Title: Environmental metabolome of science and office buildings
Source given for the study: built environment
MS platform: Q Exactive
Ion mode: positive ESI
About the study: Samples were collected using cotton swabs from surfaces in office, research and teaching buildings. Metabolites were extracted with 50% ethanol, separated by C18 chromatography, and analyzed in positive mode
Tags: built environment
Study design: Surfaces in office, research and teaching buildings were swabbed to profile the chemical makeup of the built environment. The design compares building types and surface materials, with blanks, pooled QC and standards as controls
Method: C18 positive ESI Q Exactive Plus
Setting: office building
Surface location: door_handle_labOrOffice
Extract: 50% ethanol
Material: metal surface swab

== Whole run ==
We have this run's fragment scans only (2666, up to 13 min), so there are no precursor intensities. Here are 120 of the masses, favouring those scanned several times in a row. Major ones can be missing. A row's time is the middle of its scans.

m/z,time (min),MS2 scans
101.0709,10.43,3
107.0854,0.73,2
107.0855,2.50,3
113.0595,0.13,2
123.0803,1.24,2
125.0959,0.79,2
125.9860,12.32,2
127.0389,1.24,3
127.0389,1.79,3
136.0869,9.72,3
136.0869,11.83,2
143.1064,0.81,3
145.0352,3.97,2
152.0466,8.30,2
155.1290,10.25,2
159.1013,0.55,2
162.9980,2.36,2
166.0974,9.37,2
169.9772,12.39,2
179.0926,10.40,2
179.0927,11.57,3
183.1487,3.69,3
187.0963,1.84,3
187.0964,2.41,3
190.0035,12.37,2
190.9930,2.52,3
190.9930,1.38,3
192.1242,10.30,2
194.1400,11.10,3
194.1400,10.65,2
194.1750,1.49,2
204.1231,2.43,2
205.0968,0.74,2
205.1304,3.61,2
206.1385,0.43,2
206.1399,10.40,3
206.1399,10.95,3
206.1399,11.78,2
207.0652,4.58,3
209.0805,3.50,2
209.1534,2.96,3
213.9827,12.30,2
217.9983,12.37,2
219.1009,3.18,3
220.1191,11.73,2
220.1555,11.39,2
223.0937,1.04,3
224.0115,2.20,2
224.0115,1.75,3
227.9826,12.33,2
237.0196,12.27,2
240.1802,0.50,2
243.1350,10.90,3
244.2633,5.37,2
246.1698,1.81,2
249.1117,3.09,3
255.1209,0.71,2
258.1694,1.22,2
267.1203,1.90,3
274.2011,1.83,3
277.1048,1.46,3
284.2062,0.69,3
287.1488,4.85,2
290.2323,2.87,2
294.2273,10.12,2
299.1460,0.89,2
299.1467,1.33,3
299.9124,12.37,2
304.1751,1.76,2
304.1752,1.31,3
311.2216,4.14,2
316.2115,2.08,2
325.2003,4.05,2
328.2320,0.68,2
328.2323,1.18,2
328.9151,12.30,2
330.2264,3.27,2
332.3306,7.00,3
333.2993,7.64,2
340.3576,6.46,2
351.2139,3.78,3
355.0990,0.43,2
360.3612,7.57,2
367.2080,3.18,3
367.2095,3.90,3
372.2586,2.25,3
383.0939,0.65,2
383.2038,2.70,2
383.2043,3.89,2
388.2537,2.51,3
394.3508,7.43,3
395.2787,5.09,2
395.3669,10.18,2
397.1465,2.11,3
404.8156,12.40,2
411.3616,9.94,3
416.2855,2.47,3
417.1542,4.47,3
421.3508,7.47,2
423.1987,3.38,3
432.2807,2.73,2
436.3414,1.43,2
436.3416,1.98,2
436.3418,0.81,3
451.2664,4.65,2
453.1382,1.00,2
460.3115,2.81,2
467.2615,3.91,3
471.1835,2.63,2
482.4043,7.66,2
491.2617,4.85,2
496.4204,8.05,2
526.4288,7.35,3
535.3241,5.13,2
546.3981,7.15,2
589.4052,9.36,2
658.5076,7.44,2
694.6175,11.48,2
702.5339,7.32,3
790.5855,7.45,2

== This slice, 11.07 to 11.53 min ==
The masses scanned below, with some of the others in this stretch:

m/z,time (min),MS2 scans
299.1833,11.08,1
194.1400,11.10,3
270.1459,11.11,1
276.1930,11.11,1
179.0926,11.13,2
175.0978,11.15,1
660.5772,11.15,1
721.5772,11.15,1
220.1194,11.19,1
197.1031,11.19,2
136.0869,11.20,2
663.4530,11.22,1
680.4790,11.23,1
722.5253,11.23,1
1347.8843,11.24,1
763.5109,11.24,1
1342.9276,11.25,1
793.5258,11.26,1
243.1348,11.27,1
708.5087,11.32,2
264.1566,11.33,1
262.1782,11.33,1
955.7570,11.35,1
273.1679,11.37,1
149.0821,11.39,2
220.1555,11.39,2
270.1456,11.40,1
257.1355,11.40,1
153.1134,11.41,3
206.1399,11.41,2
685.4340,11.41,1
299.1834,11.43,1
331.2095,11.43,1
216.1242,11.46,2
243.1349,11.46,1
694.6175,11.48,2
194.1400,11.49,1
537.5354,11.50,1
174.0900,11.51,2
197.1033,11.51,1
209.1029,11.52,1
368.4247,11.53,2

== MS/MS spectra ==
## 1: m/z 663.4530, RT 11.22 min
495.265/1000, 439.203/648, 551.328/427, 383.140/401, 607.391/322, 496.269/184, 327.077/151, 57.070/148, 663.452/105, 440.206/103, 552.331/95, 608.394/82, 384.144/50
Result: [M+H]+, C42H63O4P, c1(OP(=O)(Oc2ccc(C(C)(C)C)cc2C(C)(C)C)Oc2ccc(C(C)(C)C)cc2C(C)(C)C)ccc(C(C)(C)C)cc1C(C)(C)C, Tris(2,4-di-tert-butylphenyl)phosphate [level 2] A positional isomer or stereoisomer could give the same spectrum. Belongs to Organic phosphoric acids and derivatives.
Fragment ions: 327.077 C18H16O4P+; 383.140 C22H24O4P+; 439.203 C26H32O4P+; 495.265 C30H40O4P+; 551.328 C34H48O4P+; 607.391 C38H56O4P+ loss of C4H8; 663.452 C42H64O4P+ precursor

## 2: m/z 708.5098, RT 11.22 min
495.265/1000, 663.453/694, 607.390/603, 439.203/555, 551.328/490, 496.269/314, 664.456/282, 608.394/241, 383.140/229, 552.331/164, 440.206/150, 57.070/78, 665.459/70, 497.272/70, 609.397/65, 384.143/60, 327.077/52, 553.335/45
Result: Losses from the precursor: C2H7N to 663.453. By mass alone: 57.070 C4H9+. Ranked ion formulas (unconfirmed): C46H66N3O3+ 0.11.

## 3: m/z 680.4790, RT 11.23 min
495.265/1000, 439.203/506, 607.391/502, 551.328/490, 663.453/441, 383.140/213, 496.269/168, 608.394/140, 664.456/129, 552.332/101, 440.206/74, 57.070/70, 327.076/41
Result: Appears at about the same time as scan 1, and the two masses fit one molecule, C42H63O4P, as [M+H]+ there and [M+NH4]+ here. [M+NH4]+ of C42H63O4P, probably Tris(2,4-di-tert-butylphenyl)phosphate, CC(C)(C)c1ccc(OP(=O)(Oc2ccc(C(C)(C)C)cc2C(C)(C)C)Oc2ccc(C(C)(C)C)cc2C(C)(C)C)c(C(C)(C)C)c1. (p = 0.86). Likely class: Organic phosphoric acids and derivatives.
Possible structures for C42H63O4P [M+NH4]+ (probability): Tris(2,4-di-tert-butylphenyl)phosphate, CC(C)(C)c1ccc(OP(=O)(Oc2ccc(C(C)(C)C)cc2C(C)(C)C)Oc2ccc(C(C)(C)C)cc2C(C)(C)C)c(C(C)(C)C)c1: 0.86; not listed: 0.14
Fragment ions: 57.070 C4H9+ (*C(C)(C)C); 327.076 C18H16O4P+; 383.140 C22H24O4P+; 439.203 C26H32O4P+; 495.265 C30H40O4P+; 551.328 C34H48O4P+; 607.391 C38H56O4P+ loss of C4H11N; 663.453 C42H64O4P+ loss of NH3

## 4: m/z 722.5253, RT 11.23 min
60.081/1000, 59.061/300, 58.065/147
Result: By mass alone: 60.081 C3H10N+, 59.061 C2H7N2+, 58.065 C3H8N+. Ranked ion formulas (unconfirmed): C47H68N3O3+ 0.16.

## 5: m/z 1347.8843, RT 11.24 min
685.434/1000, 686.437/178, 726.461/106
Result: Elutes with scan 1, and the two masses fit one molecule, C42H63O4P, as [M+H]+ there and [2M+Na]+ here. So this ion is probably C84H126NaO8P2+.

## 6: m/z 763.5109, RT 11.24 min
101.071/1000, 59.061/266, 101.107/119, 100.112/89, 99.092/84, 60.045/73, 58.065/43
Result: By mass alone: 101.107 C5H13N2+, 101.071 C4H9N2O+, 100.112 C6H14N+, 99.092 C5H11N2+, 60.045 C2H6NO+, 59.061 C2H7N2+.

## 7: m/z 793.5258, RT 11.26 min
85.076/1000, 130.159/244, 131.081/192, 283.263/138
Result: By mass alone: 131.081 C5H11N2O2+, 130.159 C8H20N+, 85.076 C4H9N2+.

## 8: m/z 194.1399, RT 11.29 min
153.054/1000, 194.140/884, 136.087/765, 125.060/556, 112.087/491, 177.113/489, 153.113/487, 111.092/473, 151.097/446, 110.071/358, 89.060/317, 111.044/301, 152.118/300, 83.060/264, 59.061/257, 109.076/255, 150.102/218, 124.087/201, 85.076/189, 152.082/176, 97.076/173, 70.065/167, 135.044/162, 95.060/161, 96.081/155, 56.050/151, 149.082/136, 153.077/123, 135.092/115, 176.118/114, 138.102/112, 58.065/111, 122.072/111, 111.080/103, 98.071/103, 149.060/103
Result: Best ion formula, uncertain: C9H16N5+. (p = 0.88).
Fragment ions: 56.050 C3H6N+; 58.065 C3H8N+; 59.061 C2H7N2+; 70.065 C4H8N+; 83.060 C4H7N2+; 85.076 C4H9N2+; 95.060 C5H7N2+ loss of C4H9N3; 96.081 C6H10N+ loss of C3H6N4; 97.076 C5H9N2+ loss of C4H7N3; 98.071 C4H8N3+ loss of C5H8N2; 109.076 C6H9N2+ loss of C3H7N3; 110.071 C5H8N3+ loss of C4H8N2; 111.092 C6H11N2+ loss of C3H5N3; 112.087 C5H10N3+ loss of C4H6N2; 122.072 C6H8N3+ loss of C3H8N2; 124.087 C6H10N3+ loss of C3H6N2; 135.092 C8H11N2+ loss of CH5N3; 136.087 C7H10N3+ loss of C2H6N2; 138.102 C7H12N3+ loss of C2H4N2; 149.082 C7H9N4+ loss of C2H7N; 150.102 C8H12N3+ loss of CH4N2; 151.097 C7H11N4+ loss of C2H5N; 152.118 C8H14N3+ loss of CH2N2; 153.113 C7H13N4+ loss of C2H3N; 194.140 C9H16N5+ precursor

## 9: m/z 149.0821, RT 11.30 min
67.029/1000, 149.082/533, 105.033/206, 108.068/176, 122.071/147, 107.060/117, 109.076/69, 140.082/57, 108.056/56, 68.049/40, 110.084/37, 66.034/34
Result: Likely formula C7H8N4 ([M+H]+, ion C7H9N4+). (p = 0.80).
Possible structures for C7H8N4 [M+H]+ (probability): (4,6-Dimethylpyrimidin-2-yl)cyanamide, Cc1cc(C)nc(NC#N)n1: 0.09; (2,6-dimethylpyrimidin-4-yl)cyanamide, Cc1cc(NC#N)nc(C)n1: 0.09; 5,7-dimethyl-[1,2,4]triazolo[1,5-a]pyrimidine, Cc1cc(C)n2ncnc2n1: 0.06; not listed: 0.76
Fragment ions: 67.029 C3H3N2+ loss of C4H6N2; 68.049 C4H6N+ loss of C3H3N3; 107.060 C6H7N2+ loss of CH2N2; 108.056 C5H6N3+ loss of C2H3N; 108.068 C6H8N2+•; 109.076 C6H9N2+ loss of CN2; 122.071 C6H8N3+ loss of HCN; 149.082 C7H9N4+ precursor

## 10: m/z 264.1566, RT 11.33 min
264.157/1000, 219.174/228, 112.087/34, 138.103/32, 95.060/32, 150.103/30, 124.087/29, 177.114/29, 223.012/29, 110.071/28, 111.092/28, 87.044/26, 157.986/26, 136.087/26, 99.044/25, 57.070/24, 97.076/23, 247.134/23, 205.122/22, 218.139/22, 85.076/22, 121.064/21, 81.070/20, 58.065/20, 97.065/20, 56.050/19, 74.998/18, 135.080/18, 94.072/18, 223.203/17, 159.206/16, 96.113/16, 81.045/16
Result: By mass alone: 112.087 C5H10N3+, 111.092 C6H11N2+, 99.044 C5H7O2+, 97.076 C5H9N2+, 97.065 C6H9O+, 87.044 C4H7O2+, 85.076 C4H9N2+, 81.070 C6H9+, 58.065 C3H8N+, 57.070 C4H9+, 56.050 C3H6N+.

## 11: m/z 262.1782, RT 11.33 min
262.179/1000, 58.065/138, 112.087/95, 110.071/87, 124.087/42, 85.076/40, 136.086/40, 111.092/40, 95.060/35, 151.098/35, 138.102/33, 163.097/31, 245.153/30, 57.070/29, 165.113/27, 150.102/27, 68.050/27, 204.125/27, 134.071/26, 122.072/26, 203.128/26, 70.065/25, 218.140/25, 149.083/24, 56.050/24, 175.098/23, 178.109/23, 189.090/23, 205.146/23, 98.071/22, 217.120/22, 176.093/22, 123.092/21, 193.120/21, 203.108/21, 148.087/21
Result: Losses from the precursor: C2H7N to 217.120. By mass alone: 151.098 C7H11N4+, 112.087 C5H10N3+, 111.092 C6H11N2+, 98.071 C4H8N3+, 85.076 C4H9N2+, 70.065 C4H8N+, 68.050 C4H6N+, 58.065 C3H8N+, 57.070 C4H9+, 56.050 C3H6N+. Possible markers: 70.065 (proline immonium). Ranked ion formulas (unconfirmed): C12H20N7+ 0.25.

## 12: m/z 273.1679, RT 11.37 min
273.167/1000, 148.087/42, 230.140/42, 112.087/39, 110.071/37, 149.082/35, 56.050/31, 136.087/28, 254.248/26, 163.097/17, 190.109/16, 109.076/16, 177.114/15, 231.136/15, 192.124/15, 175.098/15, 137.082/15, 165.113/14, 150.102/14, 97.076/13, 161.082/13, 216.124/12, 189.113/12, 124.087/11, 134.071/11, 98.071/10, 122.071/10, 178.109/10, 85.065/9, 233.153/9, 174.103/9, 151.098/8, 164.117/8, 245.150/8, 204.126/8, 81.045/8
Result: By mass alone: 150.102 C8H12N3+, 149.082 C7H9N4+, 148.087 C8H10N3+, 136.087 C7H10N3+, 124.087 C6H10N3+, 122.071 C6H8N3+, 112.087 C5H10N3+, 110.071 C5H8N3+, 109.076 C6H9N2+, 98.071 C4H8N3+, 97.076 C5H9N2+, 85.065 C5H9O+, 81.045 C4H5N2+, 56.050 C3H6N+. Possible markers: 110.071 (histidine immonium).

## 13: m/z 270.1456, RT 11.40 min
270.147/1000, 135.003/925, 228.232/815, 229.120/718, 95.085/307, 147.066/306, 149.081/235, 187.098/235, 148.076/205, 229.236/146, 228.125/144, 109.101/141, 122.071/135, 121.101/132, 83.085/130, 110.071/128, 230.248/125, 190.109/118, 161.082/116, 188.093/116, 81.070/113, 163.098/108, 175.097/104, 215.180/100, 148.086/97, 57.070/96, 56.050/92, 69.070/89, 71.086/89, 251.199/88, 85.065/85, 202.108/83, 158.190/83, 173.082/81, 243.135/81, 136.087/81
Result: By mass alone: 163.098 C8H11N4+, 158.190 C10H24N+, 148.086 C8H10N3+, 147.066 C7H7N4+, 136.087 C7H10N3+, 122.071 C6H8N3+, 121.101 C9H13+, 110.071 C5H8N3+, 109.101 C8H13+, 95.085 C7H11+, 85.065 C5H9O+, 83.085 C6H11+, 81.070 C6H9+, 71.086 C5H11+, 69.070 C5H9+, 57.070 C4H9+, 56.050 C3H6N+.

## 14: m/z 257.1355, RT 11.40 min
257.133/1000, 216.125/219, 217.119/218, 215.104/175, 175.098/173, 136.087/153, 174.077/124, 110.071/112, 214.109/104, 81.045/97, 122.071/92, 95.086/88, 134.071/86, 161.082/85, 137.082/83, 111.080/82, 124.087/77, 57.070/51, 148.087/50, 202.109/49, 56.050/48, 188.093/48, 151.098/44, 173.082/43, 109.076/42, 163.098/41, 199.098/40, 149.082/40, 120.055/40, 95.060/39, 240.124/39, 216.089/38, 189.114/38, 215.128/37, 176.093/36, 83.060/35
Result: By mass alone: 161.082 C8H9N4+, 148.087 C8H10N3+, 137.082 C6H9N4+, 136.087 C7H10N3+, 134.071 C7H8N3+, 124.087 C6H10N3+, 122.071 C6H8N3+, 120.055 C6H6N3+, 110.071 C5H8N3+, 95.086 C7H11+, 95.060 C5H7N2+, 83.060 C4H7N2+, 81.045 C4H5N2+, 57.070 C4H9+, 56.050 C3H6N+. Possible markers: 110.071 (histidine immonium).

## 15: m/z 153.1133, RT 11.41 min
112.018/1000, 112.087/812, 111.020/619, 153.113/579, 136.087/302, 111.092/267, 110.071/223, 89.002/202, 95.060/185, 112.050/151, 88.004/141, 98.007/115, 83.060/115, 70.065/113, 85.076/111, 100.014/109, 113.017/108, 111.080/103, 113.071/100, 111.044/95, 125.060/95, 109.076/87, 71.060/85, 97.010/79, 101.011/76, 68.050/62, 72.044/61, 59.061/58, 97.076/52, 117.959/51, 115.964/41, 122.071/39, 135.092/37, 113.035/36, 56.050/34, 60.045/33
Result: Ion formula C7H13N4+; adduct and structure open.

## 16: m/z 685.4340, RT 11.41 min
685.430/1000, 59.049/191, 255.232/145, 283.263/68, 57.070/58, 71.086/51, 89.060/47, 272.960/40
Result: By mass alone: 89.060 C4H9O2+, 71.086 C5H11+, 59.049 C3H7O+, 57.070 C4H9+. Possible markers: 89.060 (polyethylene glycol unit).

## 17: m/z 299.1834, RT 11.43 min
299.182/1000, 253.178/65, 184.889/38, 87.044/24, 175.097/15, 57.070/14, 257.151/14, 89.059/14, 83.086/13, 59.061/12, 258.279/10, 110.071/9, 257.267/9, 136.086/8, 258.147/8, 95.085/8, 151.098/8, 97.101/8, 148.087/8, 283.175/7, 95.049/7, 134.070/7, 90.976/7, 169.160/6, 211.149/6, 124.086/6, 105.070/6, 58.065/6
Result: Losses from the precursor: CH2O2 to 253.178. By mass alone: 151.098 C7H11N4+, 148.087 C8H10N3+, 136.086 C7H10N3+, 134.070 C7H8N3+, 105.070 C8H9+, 97.101 C7H13+, 95.085 C7H11+, 95.049 C6H7O+, 89.059 C4H9O2+, 87.044 C4H7O2+, 83.086 C6H11+, 59.061 C2H7N2+, 58.065 C3H8N+, 57.070 C4H9+. Possible markers: 89.059 (polyethylene glycol unit).

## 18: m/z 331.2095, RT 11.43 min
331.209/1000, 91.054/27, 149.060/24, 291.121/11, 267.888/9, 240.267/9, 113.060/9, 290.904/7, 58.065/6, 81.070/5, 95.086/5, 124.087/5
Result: By mass alone: 124.087 C6H10N3+, 113.060 C6H9O2+, 95.086 C7H11+, 91.054 C7H7+, 81.070 C6H9+, 58.065 C3H8N+. Possible markers: 91.054 (benzyl or tropylium).

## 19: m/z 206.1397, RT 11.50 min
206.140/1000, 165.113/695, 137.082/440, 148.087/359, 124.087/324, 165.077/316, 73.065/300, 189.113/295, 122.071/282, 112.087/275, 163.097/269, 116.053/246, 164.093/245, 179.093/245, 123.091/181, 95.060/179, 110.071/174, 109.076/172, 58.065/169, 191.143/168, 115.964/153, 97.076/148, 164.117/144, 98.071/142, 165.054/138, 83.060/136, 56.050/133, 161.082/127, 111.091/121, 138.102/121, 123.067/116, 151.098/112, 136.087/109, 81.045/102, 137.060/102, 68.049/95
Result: Best ion formula, uncertain: C10H16N5+. (p = 0.68).
Fragment ions: 56.050 C3H6N+; 58.065 C3H8N+; 68.049 C4H6N+; 81.045 C4H5N2+; 83.060 C4H7N2+; 95.060 C5H7N2+; 97.076 C5H9N2+; 98.071 C4H8N3+; 109.076 C6H9N2+ loss of C4H7N3; 110.071 C5H8N3+ loss of C5H8N2; 111.091 C6H11N2+ loss of C4H5N3; 112.087 C5H10N3+ loss of C5H6N2; 122.071 C6H8N3+ loss of C4H8N2; 123.067 C5H7N4+ loss of C5H9N; 123.091 C7H11N2+ loss of C3H5N3; 124.087 C6H10N3+ loss of C4H6N2; 136.087 C7H10N3+ loss of C3H6N2; 137.082 C6H9N4+ loss of C4H7N; 138.102 C7H12N3+ loss of C3H4N2; 148.087 C8H10N3+ loss of C2H6N2; 151.098 C7H11N4+ loss of C3H5N; 161.082 C8H9N4+ loss of C2H7N; 163.097 C8H11N4+ loss of C2H5N; 164.093 C7H10N5+ loss of C3H6; 164.117 C9H14N3+ loss of CH2N2; 165.113 C8H13N4+ loss of C2H3N; 189.113 C10H13N4+ loss of NH3; 206.140 C10H16N5+ precursor

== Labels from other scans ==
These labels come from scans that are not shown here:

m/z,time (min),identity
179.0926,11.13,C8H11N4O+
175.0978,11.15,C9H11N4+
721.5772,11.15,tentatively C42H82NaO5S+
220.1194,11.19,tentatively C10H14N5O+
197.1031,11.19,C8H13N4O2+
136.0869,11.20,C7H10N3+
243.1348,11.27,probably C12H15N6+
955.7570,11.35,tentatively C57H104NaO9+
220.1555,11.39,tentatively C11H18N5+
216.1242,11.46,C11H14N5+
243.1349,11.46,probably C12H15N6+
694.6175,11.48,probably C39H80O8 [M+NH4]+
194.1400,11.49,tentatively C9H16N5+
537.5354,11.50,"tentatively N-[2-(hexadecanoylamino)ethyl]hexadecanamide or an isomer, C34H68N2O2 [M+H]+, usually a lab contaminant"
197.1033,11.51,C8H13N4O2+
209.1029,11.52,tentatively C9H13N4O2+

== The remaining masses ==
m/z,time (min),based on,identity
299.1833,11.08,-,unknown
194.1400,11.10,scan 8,tentatively C9H16N5+
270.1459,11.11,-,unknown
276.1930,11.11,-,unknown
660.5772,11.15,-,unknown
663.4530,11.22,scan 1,"putatively Tris(2,4-di-tert-butylphenyl)phosphate, C42H63O4P [M+H]+, usually a lab contaminant"
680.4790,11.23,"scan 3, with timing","probably [M+NH4]+ of the molecule that gives 663.4530 (putatively Tris(2,4-di-tert-butylphenyl)phosphate), usually a lab contaminant"
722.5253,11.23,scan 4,unknown
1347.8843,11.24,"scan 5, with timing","probably [2M+Na]+ of the molecule that gives 663.4530 (putatively Tris(2,4-di-tert-butylphenyl)phosphate), usually a lab contaminant"
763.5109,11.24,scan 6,unknown
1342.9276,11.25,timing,"probably [2M+NH4]+ of the molecule that gives 663.4530 (putatively Tris(2,4-di-tert-butylphenyl)phosphate), usually a lab contaminant"
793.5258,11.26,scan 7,unknown
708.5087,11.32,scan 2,unknown
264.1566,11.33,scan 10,unknown
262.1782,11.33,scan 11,unknown
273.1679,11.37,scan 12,unknown
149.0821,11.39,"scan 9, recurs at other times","probably C7H8N4 [M+H]+ (perhaps background, or a peak's tail)"
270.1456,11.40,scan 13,unknown
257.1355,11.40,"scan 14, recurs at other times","unknown (perhaps background, or a peak's tail)"
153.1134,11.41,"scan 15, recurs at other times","probably C7H13N4+ (perhaps background, or a peak's tail)"
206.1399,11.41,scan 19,tentatively C10H16N5+
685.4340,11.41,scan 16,unknown
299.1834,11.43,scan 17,unknown
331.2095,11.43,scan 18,unknown
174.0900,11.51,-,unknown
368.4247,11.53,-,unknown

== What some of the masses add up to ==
- At 11.22 min, 4 masses probably come from one molecule, putatively Tris(2,4-di-tert-butylphenyl)phosphate (C42H63O4P), usually a lab contaminant: 663.4530 [M+H]+, 680.4790 [M+NH4]+, 1347.8843 [2M+Na]+ and 1342.9276 [2M+NH4]+.